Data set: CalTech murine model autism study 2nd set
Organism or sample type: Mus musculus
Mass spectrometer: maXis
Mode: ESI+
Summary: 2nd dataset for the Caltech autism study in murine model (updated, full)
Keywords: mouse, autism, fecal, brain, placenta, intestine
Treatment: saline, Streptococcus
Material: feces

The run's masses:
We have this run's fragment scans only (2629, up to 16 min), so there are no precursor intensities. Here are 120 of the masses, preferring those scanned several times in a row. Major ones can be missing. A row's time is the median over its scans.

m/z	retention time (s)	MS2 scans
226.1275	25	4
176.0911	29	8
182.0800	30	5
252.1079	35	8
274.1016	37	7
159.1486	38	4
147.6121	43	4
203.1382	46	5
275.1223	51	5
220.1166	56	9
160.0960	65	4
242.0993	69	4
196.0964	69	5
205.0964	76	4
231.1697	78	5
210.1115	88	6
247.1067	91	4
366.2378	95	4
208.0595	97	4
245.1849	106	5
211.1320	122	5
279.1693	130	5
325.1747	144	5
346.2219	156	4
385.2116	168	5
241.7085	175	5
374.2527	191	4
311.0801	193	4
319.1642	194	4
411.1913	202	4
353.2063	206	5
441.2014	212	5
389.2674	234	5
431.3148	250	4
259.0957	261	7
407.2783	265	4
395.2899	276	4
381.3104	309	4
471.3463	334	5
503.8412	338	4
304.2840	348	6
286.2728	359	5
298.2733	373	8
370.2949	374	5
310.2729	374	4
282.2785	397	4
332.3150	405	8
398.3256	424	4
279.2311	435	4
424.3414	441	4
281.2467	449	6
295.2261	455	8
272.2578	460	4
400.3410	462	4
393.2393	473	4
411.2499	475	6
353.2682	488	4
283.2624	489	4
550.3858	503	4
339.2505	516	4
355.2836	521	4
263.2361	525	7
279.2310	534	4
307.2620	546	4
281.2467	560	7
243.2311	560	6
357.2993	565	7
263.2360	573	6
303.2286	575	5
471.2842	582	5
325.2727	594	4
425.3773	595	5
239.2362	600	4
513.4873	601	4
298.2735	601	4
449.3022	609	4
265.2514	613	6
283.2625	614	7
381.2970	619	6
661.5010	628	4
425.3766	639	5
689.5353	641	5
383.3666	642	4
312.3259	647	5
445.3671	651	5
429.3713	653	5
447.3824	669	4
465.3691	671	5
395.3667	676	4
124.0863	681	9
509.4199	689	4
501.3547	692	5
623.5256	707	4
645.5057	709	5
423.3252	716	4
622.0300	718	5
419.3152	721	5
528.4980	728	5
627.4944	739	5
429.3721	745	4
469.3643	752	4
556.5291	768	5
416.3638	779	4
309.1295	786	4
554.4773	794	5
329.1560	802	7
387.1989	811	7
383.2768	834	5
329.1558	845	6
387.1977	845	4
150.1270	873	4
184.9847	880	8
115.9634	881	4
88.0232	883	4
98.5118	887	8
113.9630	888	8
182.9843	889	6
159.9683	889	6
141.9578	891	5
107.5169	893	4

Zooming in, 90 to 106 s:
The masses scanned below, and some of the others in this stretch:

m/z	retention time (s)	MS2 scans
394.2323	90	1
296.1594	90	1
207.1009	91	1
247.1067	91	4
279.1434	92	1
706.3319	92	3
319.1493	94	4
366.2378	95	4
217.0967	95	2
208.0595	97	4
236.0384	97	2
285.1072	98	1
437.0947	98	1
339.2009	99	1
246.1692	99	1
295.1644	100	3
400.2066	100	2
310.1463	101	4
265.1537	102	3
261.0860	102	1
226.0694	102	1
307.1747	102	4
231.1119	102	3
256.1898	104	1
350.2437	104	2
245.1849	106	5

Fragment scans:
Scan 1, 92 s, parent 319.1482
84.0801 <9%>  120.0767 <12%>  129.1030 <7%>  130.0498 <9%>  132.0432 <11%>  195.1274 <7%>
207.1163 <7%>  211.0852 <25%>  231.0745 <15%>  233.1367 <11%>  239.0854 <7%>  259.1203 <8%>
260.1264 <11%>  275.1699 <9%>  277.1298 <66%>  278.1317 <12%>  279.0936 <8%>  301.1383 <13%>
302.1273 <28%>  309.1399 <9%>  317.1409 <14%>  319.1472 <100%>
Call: Neutral losses: H2O to 301.1383. By mass alone: 130.0498 C5H8NO3+, 84.0801 C5H10N+. Formula: undetermined. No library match.

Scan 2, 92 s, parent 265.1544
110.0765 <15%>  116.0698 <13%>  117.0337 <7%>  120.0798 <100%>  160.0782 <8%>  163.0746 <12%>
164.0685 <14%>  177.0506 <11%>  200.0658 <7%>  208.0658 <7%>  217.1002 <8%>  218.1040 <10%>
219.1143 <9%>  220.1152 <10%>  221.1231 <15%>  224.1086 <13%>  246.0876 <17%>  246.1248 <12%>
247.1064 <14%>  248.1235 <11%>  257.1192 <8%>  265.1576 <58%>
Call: By mass alone: 120.0798 C8H10N+, 116.0698 C5H10NO2+. Candidate ion formulas, none certain: C14H21N2O3+, score 0.10. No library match.

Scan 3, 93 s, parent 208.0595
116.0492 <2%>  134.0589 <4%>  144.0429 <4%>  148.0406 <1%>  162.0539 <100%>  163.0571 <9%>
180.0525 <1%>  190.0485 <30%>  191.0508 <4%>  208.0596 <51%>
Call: The ion is C10H10NO4+. Confidence 1.00.
Assigned peaks: 144.0429 = C9H6NO+ (loss of CH2O2 + H2O) | 162.0539 = C9H8NO2+ (loss of CH2O2) | 190.0485 = C10H8NO3+ (loss of H2O) | 208.0596 = C10H10NO4+ precursor

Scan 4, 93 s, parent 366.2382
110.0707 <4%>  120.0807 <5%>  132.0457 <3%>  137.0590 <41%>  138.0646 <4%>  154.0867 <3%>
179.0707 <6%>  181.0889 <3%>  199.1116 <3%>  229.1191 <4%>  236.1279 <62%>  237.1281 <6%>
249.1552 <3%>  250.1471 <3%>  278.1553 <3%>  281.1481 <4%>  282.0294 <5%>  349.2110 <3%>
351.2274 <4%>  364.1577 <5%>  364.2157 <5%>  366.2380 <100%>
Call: Ion formula probably C19H32N3O4+. Confidence 0.60.
Assigned peaks: 110.0707 = C5H8N3+ | 120.0807 = C8H10N+ | 137.0590 = C8H9O2+ | 199.1116 = C14H15O+ | 236.1279 = C13H18NO3+ (loss of C6H14N2O) | 281.1481 = C14H21N2O4+ (loss of C5H11N) | 349.2110 = C19H29N2O4+ (loss of NH3) | 366.2380 = C19H32N3O4+ precursor

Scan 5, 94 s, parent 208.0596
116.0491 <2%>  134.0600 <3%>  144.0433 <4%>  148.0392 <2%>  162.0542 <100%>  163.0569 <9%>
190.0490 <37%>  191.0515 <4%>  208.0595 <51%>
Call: C10H10NO4+; most likely C10H9NO4 as [M+H]+. No structure assigned. Confidence 0.98.
Possible structures for C10H9NO4 [M+H]+ (probability): 2-(6-hydroxy-2-oxo-1,3-dihydroindol-3-yl)acetic acid, O=C(O)CC1C(=O)Nc2cc(O)ccc21 (8%) | 2-(7-hydroxy-2-oxo-1,3-dihydroindol-3-yl)acetic acid, O=C(O)CC1C(=O)Nc2c(O)cccc21 (7%) | 2-(5-hydroxy-2-oxo-1,3-dihydroindol-3-yl)acetic acid, O=C(O)CC1C(=O)Nc2ccc(O)cc21 (in silico) (5%) | other (80%)
Assigned peaks: 144.0433 = C9H6NO+ (loss of CH2O2 + H2O) | 162.0542 = C9H8NO2+ (loss of CH2O2) | 190.0490 = C10H8NO3+ (loss of H2O) | 208.0595 = C10H10NO4+ precursor

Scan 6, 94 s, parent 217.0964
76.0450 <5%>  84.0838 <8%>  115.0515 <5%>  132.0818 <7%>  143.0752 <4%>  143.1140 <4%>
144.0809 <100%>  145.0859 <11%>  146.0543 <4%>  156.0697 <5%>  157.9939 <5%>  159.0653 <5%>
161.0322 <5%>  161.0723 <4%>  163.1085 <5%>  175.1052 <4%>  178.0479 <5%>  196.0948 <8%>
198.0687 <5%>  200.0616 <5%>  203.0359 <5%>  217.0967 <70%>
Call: C12H13N2O2+; most likely C12H12N2O2 as [M+H]+. No structure assigned. Confidence 0.83.
Assigned peaks: 144.0809 = C10H10N+ (loss of C2H3NO2) | 217.0967 = C12H13N2O2+ precursor

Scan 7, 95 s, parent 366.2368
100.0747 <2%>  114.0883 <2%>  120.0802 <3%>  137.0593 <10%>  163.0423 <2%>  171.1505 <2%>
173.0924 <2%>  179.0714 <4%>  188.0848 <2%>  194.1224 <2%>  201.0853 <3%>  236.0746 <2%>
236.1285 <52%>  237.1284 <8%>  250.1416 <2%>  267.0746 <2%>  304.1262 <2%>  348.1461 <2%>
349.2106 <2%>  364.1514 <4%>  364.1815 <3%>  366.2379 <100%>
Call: Ion formula probably C19H32N3O4+. A better scan would help confirm this.

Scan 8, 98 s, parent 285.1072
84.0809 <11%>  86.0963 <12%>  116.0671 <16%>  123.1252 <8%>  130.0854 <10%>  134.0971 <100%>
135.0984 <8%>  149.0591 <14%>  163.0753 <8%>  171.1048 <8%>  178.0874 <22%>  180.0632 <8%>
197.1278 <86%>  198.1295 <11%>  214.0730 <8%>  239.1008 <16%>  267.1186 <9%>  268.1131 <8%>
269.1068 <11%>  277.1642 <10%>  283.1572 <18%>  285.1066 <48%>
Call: Neutral losses: CH2O2 to 239.1008. By mass alone: 86.0963 C5H12N+, 84.0809 C5H10N+. Formula: undetermined. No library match.

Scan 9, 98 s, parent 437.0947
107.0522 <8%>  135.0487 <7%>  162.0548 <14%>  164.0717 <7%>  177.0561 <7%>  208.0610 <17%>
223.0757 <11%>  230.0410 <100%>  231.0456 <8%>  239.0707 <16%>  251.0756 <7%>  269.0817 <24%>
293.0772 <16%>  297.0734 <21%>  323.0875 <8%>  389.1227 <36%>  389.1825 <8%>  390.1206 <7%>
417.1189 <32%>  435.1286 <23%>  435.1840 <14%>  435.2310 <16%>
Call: Elutes with scan 5, and the two masses fit one molecule, C10H9NO4, as [M+H]+ there and [2M+Na]+ here. That would make the ion C20H18N2NaO8+.
Assigned peaks: 162.0548 = C9H8NO2+ | 230.0410 = C10H9NNaO4+ | 239.0707 = C16H10NNa+• | 269.0817 = C19H11NO+•

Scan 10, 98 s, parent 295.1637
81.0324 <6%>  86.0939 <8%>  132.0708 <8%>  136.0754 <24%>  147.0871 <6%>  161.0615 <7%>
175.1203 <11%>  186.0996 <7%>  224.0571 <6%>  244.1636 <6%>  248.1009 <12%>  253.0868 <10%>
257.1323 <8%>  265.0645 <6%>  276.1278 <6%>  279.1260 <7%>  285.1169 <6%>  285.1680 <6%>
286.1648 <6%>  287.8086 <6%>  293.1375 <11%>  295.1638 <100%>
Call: The ion is C15H23N2O4+. A better scan would help confirm this.

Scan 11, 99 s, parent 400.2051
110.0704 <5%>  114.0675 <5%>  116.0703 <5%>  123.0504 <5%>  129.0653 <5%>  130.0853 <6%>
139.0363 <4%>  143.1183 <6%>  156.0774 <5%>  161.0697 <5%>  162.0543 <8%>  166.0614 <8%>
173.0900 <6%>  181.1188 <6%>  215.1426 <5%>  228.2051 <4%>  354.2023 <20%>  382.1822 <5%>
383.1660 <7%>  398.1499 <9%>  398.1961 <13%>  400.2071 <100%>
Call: By mass alone: 129.0653 C5H9N2O2+, 116.0703 C5H10NO2+, 110.0704 C5H8N3+. Formula: undetermined. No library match.

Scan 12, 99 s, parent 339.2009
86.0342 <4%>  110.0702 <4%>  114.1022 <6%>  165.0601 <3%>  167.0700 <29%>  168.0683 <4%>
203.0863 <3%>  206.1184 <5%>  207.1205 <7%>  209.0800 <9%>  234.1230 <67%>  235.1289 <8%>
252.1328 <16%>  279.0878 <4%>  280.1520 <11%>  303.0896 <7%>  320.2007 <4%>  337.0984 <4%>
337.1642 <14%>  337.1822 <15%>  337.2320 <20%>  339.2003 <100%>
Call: By mass alone: 114.1022 C5H12N3+, 110.0702 C5H8N3+. Formula: undetermined. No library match.

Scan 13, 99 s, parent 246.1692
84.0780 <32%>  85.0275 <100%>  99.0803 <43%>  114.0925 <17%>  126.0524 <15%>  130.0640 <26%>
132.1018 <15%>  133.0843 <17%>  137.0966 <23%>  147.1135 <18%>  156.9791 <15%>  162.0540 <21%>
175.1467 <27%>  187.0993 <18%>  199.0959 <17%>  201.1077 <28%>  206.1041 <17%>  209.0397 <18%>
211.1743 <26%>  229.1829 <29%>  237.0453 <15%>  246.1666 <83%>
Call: By mass alone: 132.1018 C6H14NO2+, 99.0803 C6H11O+, 85.0275 C4H5O2+. Formula: undetermined. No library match.

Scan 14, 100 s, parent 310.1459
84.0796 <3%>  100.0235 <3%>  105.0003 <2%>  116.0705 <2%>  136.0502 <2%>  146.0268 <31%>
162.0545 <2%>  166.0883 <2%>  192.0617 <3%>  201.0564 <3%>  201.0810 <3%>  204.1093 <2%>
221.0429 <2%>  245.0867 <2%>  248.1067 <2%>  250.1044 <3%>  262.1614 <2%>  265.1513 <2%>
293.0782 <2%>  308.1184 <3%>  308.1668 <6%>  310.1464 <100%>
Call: Candidate ion formulas, none certain: C16H24NO3S+, score 0.56. Top candidate: [M+H]+ of C16H23NO3S. Under C16H24NO3S+: fragment formulas: 201.0564 C9H13O3S+, 166.0883 C6H16NO2S+, 162.0545 C9H8NO2+, 146.0268 C5H8NO2S+, 116.0705 C5H10NO2+, 105.0003 C3H5O2S+, 84.0796 C5H10N+. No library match.

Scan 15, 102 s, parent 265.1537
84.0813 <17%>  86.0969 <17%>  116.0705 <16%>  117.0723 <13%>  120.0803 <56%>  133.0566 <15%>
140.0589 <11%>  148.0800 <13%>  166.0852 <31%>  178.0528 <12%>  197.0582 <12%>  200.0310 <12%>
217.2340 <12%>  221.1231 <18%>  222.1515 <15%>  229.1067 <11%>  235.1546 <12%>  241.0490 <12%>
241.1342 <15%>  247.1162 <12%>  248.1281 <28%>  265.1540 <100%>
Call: C14H21N2O3+; most likely C14H20N2O3 as [M+H]+. No structure assigned.

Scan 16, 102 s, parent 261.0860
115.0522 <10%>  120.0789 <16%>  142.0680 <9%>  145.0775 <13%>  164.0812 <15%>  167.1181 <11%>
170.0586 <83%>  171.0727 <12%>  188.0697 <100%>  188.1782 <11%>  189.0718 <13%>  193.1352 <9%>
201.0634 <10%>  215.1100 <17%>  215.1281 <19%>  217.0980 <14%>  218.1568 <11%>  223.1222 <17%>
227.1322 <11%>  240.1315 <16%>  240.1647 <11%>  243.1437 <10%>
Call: C13H13N2O4+; most likely C13H12N2O4 as [M+H]+. No structure assigned.

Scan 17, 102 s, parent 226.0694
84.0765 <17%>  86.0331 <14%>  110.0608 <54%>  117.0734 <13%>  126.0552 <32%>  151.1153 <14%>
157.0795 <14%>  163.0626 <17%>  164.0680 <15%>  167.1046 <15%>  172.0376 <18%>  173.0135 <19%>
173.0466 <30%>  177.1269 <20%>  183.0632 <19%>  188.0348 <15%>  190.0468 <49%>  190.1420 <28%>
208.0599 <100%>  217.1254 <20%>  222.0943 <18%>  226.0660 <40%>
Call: Ion formula probably C10H12NO5+. A better scan would help confirm this.

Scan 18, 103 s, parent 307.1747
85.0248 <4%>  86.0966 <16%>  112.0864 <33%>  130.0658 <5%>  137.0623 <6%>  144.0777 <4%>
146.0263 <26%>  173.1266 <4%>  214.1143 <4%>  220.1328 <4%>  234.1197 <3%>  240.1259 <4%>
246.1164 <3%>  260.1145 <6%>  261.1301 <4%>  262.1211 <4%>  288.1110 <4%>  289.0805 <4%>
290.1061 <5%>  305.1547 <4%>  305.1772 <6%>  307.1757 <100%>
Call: By mass alone: 112.0864 C5H10N3+, 86.0966 C5H12N+. Formula: undetermined. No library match.

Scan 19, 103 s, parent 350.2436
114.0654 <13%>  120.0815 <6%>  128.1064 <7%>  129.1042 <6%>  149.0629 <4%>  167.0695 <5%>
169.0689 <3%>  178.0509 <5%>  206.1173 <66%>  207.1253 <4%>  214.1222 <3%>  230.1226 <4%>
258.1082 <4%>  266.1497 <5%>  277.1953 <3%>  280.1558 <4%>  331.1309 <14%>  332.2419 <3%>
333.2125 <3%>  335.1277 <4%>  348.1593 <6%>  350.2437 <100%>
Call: By mass alone: 128.1064 C7H14NO+, 114.0654 C4H8N3O+. Candidate ion formulas, none certain: C19H32N3O3+, score 0.08. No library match.

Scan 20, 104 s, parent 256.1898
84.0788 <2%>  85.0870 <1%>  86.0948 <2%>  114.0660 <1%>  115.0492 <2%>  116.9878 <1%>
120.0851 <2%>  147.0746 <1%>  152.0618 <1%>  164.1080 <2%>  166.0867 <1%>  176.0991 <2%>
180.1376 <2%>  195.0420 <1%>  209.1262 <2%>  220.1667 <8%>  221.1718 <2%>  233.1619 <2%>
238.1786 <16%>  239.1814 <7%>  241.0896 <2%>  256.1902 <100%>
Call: Ion formula probably C14H26NO3+.

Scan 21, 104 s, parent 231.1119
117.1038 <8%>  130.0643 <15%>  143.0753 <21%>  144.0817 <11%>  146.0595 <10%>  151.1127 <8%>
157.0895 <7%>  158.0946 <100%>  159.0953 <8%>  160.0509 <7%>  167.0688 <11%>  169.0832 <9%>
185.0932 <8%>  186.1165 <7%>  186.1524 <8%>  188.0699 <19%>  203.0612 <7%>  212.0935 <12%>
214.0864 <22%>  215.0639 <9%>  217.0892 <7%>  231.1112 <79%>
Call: C13H15N2O2+; most likely C13H14N2O2 as [M+H]+. No structure assigned.

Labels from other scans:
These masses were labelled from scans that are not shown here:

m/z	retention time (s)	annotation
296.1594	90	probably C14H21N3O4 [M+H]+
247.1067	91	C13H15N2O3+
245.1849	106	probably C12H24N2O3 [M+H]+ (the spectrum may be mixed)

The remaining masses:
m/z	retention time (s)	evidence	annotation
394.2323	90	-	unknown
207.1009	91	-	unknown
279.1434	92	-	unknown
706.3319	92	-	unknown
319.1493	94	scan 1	unknown
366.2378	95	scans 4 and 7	tentatively C19H32N3O4+
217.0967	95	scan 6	probably C12H12N2O2 [M+H]+
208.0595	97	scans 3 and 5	probably C10H9NO4 [M+H]+
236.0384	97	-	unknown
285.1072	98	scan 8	unknown
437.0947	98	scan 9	tentatively C20H18N2NaO8+
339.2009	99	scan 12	unknown
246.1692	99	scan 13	unknown
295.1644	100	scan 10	probably C15H23N2O4+
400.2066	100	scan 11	unknown
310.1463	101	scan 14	unknown
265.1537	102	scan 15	probably C14H20N2O3 [M+H]+
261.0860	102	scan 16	probably C13H12N2O4 [M+H]+
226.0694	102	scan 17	tentatively C10H12NO5+
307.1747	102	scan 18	unknown
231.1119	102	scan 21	probably C13H14N2O2 [M+H]+
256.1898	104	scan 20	tentatively C14H26NO3+
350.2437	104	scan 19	unknown